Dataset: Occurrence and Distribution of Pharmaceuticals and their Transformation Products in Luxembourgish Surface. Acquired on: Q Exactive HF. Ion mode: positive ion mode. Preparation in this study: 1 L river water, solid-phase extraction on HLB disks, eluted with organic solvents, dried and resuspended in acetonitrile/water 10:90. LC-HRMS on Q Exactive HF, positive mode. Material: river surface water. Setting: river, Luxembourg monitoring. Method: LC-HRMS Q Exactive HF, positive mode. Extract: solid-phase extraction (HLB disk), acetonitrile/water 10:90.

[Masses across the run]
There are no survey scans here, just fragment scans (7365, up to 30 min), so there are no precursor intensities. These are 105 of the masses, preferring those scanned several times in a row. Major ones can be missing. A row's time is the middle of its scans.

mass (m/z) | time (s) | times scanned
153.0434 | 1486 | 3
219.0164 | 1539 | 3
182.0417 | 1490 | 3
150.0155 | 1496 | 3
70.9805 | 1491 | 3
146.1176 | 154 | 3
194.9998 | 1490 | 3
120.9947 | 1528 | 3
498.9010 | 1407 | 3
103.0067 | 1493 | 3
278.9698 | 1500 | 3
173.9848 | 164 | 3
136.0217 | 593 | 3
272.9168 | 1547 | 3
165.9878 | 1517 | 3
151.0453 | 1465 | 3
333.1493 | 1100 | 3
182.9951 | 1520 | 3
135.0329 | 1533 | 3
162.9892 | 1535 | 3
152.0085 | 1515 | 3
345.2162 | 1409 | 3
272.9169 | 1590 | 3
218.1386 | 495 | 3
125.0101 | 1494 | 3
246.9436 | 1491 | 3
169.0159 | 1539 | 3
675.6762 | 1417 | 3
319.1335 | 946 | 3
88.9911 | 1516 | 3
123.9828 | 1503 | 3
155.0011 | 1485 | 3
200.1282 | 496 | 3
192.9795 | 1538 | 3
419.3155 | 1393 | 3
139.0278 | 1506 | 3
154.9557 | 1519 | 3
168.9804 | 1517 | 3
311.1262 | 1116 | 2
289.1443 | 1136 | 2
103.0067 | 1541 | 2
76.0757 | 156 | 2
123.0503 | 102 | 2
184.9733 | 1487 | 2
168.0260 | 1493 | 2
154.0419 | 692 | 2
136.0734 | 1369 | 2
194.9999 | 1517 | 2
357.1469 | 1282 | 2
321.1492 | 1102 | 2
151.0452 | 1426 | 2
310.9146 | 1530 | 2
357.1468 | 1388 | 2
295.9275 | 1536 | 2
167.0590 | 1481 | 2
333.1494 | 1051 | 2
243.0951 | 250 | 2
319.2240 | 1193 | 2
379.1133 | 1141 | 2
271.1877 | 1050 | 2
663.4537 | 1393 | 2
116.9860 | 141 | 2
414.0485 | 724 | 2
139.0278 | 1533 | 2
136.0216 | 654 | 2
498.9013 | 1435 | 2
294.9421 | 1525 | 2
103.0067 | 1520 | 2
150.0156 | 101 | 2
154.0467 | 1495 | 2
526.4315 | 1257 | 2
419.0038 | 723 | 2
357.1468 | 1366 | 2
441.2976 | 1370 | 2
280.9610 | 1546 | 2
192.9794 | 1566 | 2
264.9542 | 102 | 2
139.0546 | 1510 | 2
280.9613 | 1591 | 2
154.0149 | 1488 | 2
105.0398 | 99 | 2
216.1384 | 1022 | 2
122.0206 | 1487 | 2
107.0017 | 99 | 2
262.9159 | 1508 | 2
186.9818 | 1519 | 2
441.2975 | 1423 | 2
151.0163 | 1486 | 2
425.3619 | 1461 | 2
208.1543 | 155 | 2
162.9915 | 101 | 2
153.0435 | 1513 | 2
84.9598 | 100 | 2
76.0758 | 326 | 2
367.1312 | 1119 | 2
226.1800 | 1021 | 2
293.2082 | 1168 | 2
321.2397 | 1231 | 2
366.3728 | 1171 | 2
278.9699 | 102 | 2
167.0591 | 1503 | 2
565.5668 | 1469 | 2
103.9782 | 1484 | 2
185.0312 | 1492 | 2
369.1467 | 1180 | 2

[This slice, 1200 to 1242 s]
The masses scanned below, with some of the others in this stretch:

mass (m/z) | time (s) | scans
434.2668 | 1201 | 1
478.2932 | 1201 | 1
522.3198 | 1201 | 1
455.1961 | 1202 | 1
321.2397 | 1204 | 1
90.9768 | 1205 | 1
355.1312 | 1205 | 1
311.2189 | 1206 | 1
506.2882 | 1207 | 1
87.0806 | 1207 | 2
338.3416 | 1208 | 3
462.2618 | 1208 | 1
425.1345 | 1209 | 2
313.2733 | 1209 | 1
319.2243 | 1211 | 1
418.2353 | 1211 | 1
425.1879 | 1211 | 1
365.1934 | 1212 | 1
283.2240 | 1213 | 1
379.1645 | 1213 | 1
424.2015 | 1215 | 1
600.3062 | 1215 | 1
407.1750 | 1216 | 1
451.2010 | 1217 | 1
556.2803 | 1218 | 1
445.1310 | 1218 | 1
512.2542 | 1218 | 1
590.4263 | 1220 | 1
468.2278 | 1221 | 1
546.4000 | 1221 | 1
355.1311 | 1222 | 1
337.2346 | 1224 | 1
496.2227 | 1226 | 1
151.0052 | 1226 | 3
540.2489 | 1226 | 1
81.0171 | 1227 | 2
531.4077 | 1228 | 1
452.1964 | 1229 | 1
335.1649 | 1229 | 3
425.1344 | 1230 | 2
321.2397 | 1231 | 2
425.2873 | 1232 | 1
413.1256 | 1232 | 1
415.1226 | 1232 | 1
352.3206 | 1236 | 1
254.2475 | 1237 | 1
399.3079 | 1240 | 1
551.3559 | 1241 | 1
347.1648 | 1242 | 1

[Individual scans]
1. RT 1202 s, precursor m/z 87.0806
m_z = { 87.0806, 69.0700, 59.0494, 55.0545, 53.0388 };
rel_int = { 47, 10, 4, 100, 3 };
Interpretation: Ion C5H11O+, likely [M+H]+ of C5H10O; structure open. (p = 1.00). Likely class: Organooxygen compounds.
Peak assignments:
87.0806 = C5H11O+ (precursor)
69.0700 = C5H9+
59.0494 = C3H7O+
55.0545 = C4H7+
Candidates for C5H10O [M+H]+, with the chance of each:
Pentanal, CCCCC=O: 0.06
2-Pentanone, CCCC(C)=O: 0.05
Isovaleraldehyde, CC(C)CC=O: 0.05
not listed: 0.84

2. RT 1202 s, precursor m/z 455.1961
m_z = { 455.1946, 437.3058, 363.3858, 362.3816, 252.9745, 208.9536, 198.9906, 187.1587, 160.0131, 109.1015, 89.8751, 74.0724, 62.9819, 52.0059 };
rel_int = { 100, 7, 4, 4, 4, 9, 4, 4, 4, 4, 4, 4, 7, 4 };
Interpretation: Best ion formula, uncertain: C22H37ClKO5+. Another ion of the same compound would help confirm this.

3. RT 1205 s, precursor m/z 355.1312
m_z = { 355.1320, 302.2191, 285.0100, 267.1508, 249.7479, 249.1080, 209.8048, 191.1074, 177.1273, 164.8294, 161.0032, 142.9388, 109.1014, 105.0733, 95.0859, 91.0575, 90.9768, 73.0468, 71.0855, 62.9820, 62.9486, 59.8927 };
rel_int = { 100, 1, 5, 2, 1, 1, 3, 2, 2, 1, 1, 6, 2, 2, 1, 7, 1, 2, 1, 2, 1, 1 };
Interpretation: Small ions: 109.1014 C8H13+, 95.0859 C7H11+, 71.0855 C5H11+.

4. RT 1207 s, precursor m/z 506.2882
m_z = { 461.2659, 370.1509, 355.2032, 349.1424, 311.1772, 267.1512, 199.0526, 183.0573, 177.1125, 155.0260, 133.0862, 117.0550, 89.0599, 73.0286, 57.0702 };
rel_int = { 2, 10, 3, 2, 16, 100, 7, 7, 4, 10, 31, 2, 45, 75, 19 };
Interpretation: Best ion formula, uncertain: C25H45ClNO7+. (p = 0.69).
Peak assignments:
311.1772 = C18H28ClO2+
267.1512 = C16H24ClO+
199.0526 = C10H12ClO2+
183.0573 = C10H12ClO+
155.0260 = C8H8ClO+
73.0286 = C3H5O2+
57.0702 = C4H9+
Candidates for C25H41ClO7 [M+NH4]+, with the chance of each:
CC(C)(C)CC(C)(C)c1ccc(OCCOCCOCCOCCOCCOC=O)c(Cl)c1 (in silico): 0.19
not listed: 0.81

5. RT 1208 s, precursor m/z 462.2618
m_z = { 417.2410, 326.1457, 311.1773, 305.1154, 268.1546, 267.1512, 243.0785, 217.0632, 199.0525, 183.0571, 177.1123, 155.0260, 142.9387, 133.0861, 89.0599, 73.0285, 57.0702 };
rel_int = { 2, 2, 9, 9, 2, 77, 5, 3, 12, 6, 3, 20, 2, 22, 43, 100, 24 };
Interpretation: Best ion formula, uncertain: C23H41ClNO6+. (p = 0.58).
Peak assignments:
311.1773 = C18H28ClO2+
305.1154 = C14H22ClO5+
267.1512 = C16H24ClO+
243.0785 = C12H16ClO3+
199.0525 = C10H12ClO2+
183.0571 = C10H12ClO+
155.0260 = C8H8ClO+
73.0285 = C3H5O2+
57.0702 = C4H9+
Candidates for C23H37ClO6 [M+NH4]+, with the chance of each:
CC(C)(C)CC(C)(C)c1ccc(OCCOCCOCCOCCOC=O)c(Cl)c1 (in silico): 0.19
not listed: 0.81

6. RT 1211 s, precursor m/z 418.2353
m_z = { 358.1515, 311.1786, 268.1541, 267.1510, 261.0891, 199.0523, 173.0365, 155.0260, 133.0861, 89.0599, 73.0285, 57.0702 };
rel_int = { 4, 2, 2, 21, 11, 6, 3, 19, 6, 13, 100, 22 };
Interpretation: Formula candidates: C20H37NO6P+, score 0.66. If right, neutral C20H36NO6P, [M+H]+. If C20H37NO6P+: fragments: 261.0891 C11H18O5P+, 199.0523 C9H12O3P+, 133.0861 C6H13O3+, 89.0599 C4H9O2+, 73.0285 C3H5O2+, 57.0702 C4H9+.

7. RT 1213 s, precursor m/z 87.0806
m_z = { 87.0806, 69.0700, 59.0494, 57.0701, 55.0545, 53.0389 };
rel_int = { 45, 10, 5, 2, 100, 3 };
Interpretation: Ion C5H11O+, likely [M+H]+ of C5H10O; structure open. (p = 1.00). Likely class: Organooxygen compounds.
Peak assignments:
87.0806 = C5H11O+ (precursor)
69.0700 = C5H9+
59.0494 = C3H7O+
55.0545 = C4H7+
Candidates for C5H10O [M+H]+, with the chance of each:
Pentanal, CCCCC=O: 0.06
2-Pentanone, CCCC(C)=O: 0.05
Isovaleraldehyde, CC(C)CC=O: 0.05
not listed: 0.84

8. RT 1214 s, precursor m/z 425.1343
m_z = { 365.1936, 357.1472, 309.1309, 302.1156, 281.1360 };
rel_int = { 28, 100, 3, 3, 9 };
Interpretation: Formula candidates: C18H27NaO8P+, score 0.10.

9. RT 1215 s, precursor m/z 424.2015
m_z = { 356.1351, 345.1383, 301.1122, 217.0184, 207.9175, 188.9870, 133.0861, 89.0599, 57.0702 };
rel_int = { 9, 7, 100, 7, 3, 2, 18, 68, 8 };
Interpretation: Ion C20H36Cl2NO4+, likely [M+NH4]+ of C20H32Cl2O4; structure open.

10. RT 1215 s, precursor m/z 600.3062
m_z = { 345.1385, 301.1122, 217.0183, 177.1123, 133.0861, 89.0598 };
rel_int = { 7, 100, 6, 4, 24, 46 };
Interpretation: Small ions: 133.0861 C6H13O3+, 89.0598 C4H9O2+. Commonly read as 133.0861 (polyethylene glycol unit), 89.0598 (polyethylene glycol unit), though other structures fit. Formula candidates: C26H50NO12S+, score 0.38.

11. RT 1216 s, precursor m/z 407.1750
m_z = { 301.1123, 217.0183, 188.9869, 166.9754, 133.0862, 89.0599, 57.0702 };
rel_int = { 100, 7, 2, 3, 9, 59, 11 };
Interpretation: Comes out with scan 9, and together they fit one molecule, C20H32Cl2O4, as [M+NH4]+ there and [M+H]+ here. So this ion is probably C20H33Cl2O4+.
Peak assignments:
301.1123 = C16H23Cl2O+
217.0183 = C10H11Cl2O+
57.0702 = C4H9+

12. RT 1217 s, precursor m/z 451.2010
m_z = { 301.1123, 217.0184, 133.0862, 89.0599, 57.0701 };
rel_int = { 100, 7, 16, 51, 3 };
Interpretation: Formula candidates: C20H37O7P2+, score 0.60. If right, neutral C20H36O7P2, [M+H]+. If C20H37O7P2+: assigned product ions: 301.1123 C14H23O3P2+, 217.0184 C8H11O3P2+, 133.0862 C6H13O3+, 89.0599 C4H9O2+.

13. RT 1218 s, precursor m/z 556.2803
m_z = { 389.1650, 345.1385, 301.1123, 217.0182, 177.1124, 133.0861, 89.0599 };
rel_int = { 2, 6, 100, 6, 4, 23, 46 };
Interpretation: Small ions: 133.0861 C6H13O3+, 89.0599 C4H9O2+. Commonly read as 133.0861 (polyethylene glycol unit), 89.0599 (polyethylene glycol unit), though other structures fit.

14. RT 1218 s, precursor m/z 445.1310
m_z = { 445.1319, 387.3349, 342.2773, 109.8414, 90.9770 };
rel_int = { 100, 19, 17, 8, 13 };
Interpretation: Elutes with scan 9, and together they fit one molecule, C20H32Cl2O4, as [M+NH4]+ there and [M+K]+ here. The ion is then C20H32Cl2KO4+.

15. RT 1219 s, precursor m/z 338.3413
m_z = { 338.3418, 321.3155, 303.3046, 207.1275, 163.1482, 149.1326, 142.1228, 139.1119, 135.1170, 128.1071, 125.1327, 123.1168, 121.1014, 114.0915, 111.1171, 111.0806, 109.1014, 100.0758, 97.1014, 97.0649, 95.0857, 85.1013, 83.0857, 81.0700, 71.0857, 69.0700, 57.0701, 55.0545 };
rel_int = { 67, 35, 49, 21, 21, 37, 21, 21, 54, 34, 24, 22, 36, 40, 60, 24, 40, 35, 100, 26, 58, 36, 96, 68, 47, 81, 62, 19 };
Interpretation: FA 22:1 amide, C22H43NO, [M+H]+ (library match). The chain is known only by its carbons and double bonds. Belongs to fatty acid amide.
Peak assignments:
338.3418 = C22H44NO+ (precursor)
321.3155 = C22H41O+
303.3046 = C22H39+
163.1482 = C12H19+
149.1326 = C11H17+
142.1228 = C8H16NO+
139.1119 = C9H15O+
135.1170 = C10H15+
128.1071 = C7H14NO+
125.1327 = C9H17+
123.1168 = C9H15+
121.1014 = C9H13+
114.0915 = C6H12NO+
111.1171 = C8H15+
111.0806 = C7H11O+
109.1014 = C8H13+
100.0758 = C5H10NO+
97.1014 = C7H13+
97.0649 = C6H9O+
95.0857 = C7H11+
85.1013 = C6H13+
83.0857 = C6H11+
81.0700 = C6H9+
71.0857 = C5H11+
69.0700 = C5H9+
57.0701 = C4H9+

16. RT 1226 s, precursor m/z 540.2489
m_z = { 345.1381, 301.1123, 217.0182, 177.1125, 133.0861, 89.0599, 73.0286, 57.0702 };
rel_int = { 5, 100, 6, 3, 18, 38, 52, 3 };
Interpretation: Small ions: 133.0861 C6H13O3+, 89.0599 C4H9O2+, 73.0286 C3H5O2+. Commonly read as 133.0861 (polyethylene glycol unit), 89.0599 (polyethylene glycol unit), though other structures fit. Formula candidates: C23H44NO9P2+, score 0.41; C28H40NNaO6P+, score 0.11.

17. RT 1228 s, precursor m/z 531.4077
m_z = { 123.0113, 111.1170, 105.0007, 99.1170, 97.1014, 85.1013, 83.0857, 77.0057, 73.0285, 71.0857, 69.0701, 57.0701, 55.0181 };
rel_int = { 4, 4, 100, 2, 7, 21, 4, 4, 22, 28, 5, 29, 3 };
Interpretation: Likely CCCCCCCCCCCCOC(=O)CCSCCC(=O)OCCCCCCC(O)CCCCC or a close isomer (C30H58O5S, [M+H]+). (p = 0.87). Likely class: Carboxylic acids and derivatives.
Peak assignments:
123.0113 = C3H7O3S+
111.1170 = C8H15+
105.0007 = C3H5O2S+
97.1014 = C7H13+
85.1013 = C6H13+
73.0285 = C3H5O2+
71.0857 = C5H11+
69.0701 = C5H9+
57.0701 = C4H9+

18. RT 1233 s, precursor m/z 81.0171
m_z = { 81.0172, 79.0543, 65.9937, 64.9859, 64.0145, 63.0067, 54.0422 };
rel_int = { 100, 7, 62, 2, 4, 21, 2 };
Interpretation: Mass differences fit H2O to 63.0067.

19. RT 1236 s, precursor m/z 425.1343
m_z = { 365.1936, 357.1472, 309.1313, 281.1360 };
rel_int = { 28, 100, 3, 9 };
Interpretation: Formula candidates: C18H27NaO8P+, score 0.16.

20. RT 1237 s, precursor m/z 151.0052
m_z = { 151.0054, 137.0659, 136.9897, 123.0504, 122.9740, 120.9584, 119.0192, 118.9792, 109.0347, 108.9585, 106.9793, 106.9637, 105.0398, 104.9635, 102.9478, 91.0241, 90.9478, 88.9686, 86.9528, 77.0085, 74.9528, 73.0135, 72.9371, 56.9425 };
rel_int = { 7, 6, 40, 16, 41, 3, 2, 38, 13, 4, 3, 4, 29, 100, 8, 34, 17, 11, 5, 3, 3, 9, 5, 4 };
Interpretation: Likely iron adduct ion: FeC3H11O3+. (p = 0.97)

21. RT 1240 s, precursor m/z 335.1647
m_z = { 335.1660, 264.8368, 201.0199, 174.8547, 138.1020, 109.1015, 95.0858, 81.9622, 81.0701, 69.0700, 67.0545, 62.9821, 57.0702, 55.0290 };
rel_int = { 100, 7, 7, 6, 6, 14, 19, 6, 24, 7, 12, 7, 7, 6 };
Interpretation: Formula candidates: C22H23O3+, score 0.67. If C22H23O3+: peaks explained: 109.1015 C8H13+, 95.0858 C7H11+, 81.0701 C6H9+, 69.0700 C5H9+, 67.0545 C5H7+, 57.0702 C4H9+.

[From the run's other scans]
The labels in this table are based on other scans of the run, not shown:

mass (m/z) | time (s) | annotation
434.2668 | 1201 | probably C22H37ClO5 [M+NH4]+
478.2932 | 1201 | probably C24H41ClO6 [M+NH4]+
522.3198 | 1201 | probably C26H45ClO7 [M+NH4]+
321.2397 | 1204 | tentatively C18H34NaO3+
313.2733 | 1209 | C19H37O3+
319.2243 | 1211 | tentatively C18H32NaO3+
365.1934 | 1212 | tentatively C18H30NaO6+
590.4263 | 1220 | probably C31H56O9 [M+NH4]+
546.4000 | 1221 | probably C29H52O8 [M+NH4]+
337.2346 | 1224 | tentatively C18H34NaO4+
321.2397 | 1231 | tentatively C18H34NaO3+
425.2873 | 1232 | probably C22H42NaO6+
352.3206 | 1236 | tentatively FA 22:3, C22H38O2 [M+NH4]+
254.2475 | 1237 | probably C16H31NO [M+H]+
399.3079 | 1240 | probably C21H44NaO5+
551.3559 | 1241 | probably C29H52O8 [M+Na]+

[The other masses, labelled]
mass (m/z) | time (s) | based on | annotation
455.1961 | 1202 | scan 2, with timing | probably [M+K]+ of the molecule that gives 434.2668 (C22H37ClO5)
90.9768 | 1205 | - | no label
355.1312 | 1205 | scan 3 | no label
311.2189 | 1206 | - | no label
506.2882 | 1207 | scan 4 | tentatively C25H45ClNO7+
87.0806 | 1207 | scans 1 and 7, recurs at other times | probably C5H10O [M+H]+ (perhaps background, or a peak's tail)
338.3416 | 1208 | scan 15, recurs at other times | putatively FA 22:1 amide, C22H43NO [M+H]+, usually a lab contaminant (perhaps background, or a peak's tail)
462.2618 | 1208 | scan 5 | tentatively C23H41ClNO6+
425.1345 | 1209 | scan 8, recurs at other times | no label (perhaps background, or a peak's tail)
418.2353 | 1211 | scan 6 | no label
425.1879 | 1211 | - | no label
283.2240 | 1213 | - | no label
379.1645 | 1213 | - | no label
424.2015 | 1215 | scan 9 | probably C20H32Cl2O4 [M+NH4]+, in a PEG-type series, so probably a contaminant
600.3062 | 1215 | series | likely a PEG-type polymer or detergent, one of a series with steps of C2H4O
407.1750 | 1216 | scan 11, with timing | probably [M+H]+ of the molecule that gives 424.2015 (C20H32Cl2O4), in a PEG-type series, so probably a contaminant
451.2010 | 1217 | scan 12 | no label
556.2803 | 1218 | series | likely a PEG-type polymer or detergent, one of a series with steps of C2H4O
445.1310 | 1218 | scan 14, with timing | probably [M+K]+ of the molecule that gives 424.2015 (C20H32Cl2O4), in a PEG-type series, so probably a contaminant
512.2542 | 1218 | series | likely a PEG-type polymer or detergent, one of a series with steps of C2H4O
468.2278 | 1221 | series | likely a PEG-type polymer or detergent, one of a series with steps of C2H4O
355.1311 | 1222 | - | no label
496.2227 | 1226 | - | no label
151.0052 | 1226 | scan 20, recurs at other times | probably an iron adduct ion (perhaps background, or a peak's tail)
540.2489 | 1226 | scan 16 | no label
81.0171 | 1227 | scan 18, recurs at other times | no label (perhaps background, or a peak's tail)
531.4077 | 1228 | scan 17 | likely CCCCCCCCCCCCOC(=O)CCSCCC(=O)OCCCCCCC(O)CCCCC or an isomer, C30H58O5S [M+H]+, usually a lab contaminant
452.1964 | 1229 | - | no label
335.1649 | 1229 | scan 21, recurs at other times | no label (perhaps background, or a peak's tail)
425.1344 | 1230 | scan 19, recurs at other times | no label (perhaps background, or a peak's tail)
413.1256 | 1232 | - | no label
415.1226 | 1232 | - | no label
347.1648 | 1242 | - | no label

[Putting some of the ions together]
- At 1201 s, 2 masses probably come from one molecule, C22H37ClO5: 434.2668 [M+NH4]+ and 455.1961 [M+K]+.
- At 1215 s, 3 masses probably come from one molecule, C20H32Cl2O4, in a PEG-type series, so probably a contaminant: 424.2015 [M+NH4]+, 407.1750 [M+H]+ and 445.1310 [M+K]+.